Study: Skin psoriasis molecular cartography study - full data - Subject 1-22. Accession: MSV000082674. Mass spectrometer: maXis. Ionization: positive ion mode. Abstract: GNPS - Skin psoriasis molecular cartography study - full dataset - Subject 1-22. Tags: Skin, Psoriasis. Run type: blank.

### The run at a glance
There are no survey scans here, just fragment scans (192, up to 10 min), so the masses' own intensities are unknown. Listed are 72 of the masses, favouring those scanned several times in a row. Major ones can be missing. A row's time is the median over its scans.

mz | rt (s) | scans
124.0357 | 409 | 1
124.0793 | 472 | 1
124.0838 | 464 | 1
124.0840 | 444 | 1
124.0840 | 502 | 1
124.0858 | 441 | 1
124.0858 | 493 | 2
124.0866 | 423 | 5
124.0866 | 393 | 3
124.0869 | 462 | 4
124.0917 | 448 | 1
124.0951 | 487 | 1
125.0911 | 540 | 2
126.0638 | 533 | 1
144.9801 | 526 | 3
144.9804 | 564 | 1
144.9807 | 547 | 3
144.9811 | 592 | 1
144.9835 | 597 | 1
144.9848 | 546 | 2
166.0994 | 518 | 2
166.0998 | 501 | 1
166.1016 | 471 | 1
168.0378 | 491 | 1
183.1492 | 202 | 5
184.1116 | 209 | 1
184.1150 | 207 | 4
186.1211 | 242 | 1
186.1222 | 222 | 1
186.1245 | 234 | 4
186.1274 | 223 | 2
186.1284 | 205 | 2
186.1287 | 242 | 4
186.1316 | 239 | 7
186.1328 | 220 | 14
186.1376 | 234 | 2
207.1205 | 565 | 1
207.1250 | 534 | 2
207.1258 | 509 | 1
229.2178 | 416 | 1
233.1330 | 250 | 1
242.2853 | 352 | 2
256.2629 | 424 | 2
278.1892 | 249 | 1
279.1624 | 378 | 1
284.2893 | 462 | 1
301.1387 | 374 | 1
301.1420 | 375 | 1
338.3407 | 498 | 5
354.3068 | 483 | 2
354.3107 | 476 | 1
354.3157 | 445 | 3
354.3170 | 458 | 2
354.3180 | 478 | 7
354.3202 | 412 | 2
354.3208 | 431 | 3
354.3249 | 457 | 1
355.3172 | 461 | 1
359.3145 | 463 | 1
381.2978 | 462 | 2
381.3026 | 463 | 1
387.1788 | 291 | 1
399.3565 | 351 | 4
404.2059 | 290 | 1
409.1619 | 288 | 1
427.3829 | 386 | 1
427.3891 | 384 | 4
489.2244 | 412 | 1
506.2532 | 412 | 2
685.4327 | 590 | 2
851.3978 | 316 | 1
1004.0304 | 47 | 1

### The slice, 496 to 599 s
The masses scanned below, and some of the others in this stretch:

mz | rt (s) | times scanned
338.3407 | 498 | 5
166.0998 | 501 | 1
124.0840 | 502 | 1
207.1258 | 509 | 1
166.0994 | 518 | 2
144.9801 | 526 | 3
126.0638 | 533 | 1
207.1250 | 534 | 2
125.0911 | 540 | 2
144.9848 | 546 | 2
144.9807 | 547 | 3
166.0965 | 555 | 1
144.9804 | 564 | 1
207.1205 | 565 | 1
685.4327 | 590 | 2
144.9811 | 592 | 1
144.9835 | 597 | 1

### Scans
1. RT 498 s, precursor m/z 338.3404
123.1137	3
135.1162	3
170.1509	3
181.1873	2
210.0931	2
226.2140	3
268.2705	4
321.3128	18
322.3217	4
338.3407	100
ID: Likely the lipid FA 22:1 amide (C22H43NO, [M+H]+). (p = 0.89).
Annotated peaks:
- 135.1162 C10H15+
- 321.3128 C22H41O+ (NH3 lost)
- 338.3407 C22H44NO+ (precursor)

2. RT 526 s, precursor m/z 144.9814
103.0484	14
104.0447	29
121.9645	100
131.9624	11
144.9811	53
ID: Tentative composition C2H7ClO3P+. This scan alone may not settle the call. Much of the strong signal is not assigned to this ion.

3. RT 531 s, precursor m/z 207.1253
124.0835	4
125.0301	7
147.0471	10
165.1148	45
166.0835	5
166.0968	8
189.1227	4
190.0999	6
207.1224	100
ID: Ion C10H15N4O+, likely [M+H]+ of C10H14N4O; structure open.

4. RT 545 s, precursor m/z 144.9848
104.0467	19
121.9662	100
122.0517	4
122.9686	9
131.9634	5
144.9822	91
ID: Tentative composition C5H2N2NaS+. Much of the strong signal is not assigned to this ion.

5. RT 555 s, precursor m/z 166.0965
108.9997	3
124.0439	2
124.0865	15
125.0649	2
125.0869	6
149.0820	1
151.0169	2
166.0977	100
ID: Ion C8H12N3O+, likely [M+H]+ of C8H11N3O; structure open. This scan alone may not settle the call. (p = 0.83).
Possible structures for C8H11N3O [M+H]+ (probability):
- N-(2,5-dimethylpyrimidin-4-yl)acetamide, CC(=O)Nc1nc(C)ncc1C (in silico) (0.06)
- N-(2,6-dimethylpyrimidin-4-yl)acetamide, CC(=O)Nc1cc(C)nc(C)n1 (in silico) (0.05)
- N-(4,6-dimethylpyrimidin-2-yl)acetamide, CC(=O)Nc1nc(C)cc(C)n1 (0.05)
- not listed (0.84)
Annotated peaks:
- 124.0865 C6H10N3+ (C2H2O lost)
- 166.0977 C8H12N3O+ (precursor)

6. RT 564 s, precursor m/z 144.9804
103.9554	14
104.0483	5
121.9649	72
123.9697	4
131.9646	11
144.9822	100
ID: Likely inorganic or metal-containing ion. (p = 0.80)

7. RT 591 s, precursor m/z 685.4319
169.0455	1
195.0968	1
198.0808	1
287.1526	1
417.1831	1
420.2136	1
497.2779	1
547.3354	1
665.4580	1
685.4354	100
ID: Tentative composition C42H63NaO4P+. This ion alone may not settle the call.

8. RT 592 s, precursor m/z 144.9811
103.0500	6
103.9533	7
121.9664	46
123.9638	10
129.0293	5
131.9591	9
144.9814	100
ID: Likely inorganic or metal-containing ion. (p = 0.80)

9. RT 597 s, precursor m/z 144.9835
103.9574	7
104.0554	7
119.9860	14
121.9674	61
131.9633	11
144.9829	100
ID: Reads as chromium adduct ion (CrC2H7NO3+). (p = 0.86)

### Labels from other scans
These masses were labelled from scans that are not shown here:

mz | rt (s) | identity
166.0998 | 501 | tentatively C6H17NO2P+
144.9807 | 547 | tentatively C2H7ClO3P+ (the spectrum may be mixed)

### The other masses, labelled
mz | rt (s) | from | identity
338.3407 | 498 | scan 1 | likely FA 22:1 amide, C22H43NO [M+H]+, usually a lab contaminant
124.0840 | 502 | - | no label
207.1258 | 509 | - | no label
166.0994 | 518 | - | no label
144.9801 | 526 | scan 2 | tentatively C2H7ClO3P+ (the spectrum may be mixed)
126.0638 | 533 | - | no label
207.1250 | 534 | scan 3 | probably C10H14N4O [M+H]+
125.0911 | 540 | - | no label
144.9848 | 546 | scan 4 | tentatively C5H2N2NaS+ (the spectrum may be mixed)
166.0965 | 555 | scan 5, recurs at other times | probably C8H11N3O [M+H]+ (perhaps background, or a peak's tail)
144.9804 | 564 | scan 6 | probably an inorganic or metal-containing ion
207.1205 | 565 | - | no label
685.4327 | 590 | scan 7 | tentatively C42H63NaO4P+
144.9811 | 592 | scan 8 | probably an inorganic or metal-containing ion
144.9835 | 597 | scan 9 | probably a chromium adduct ion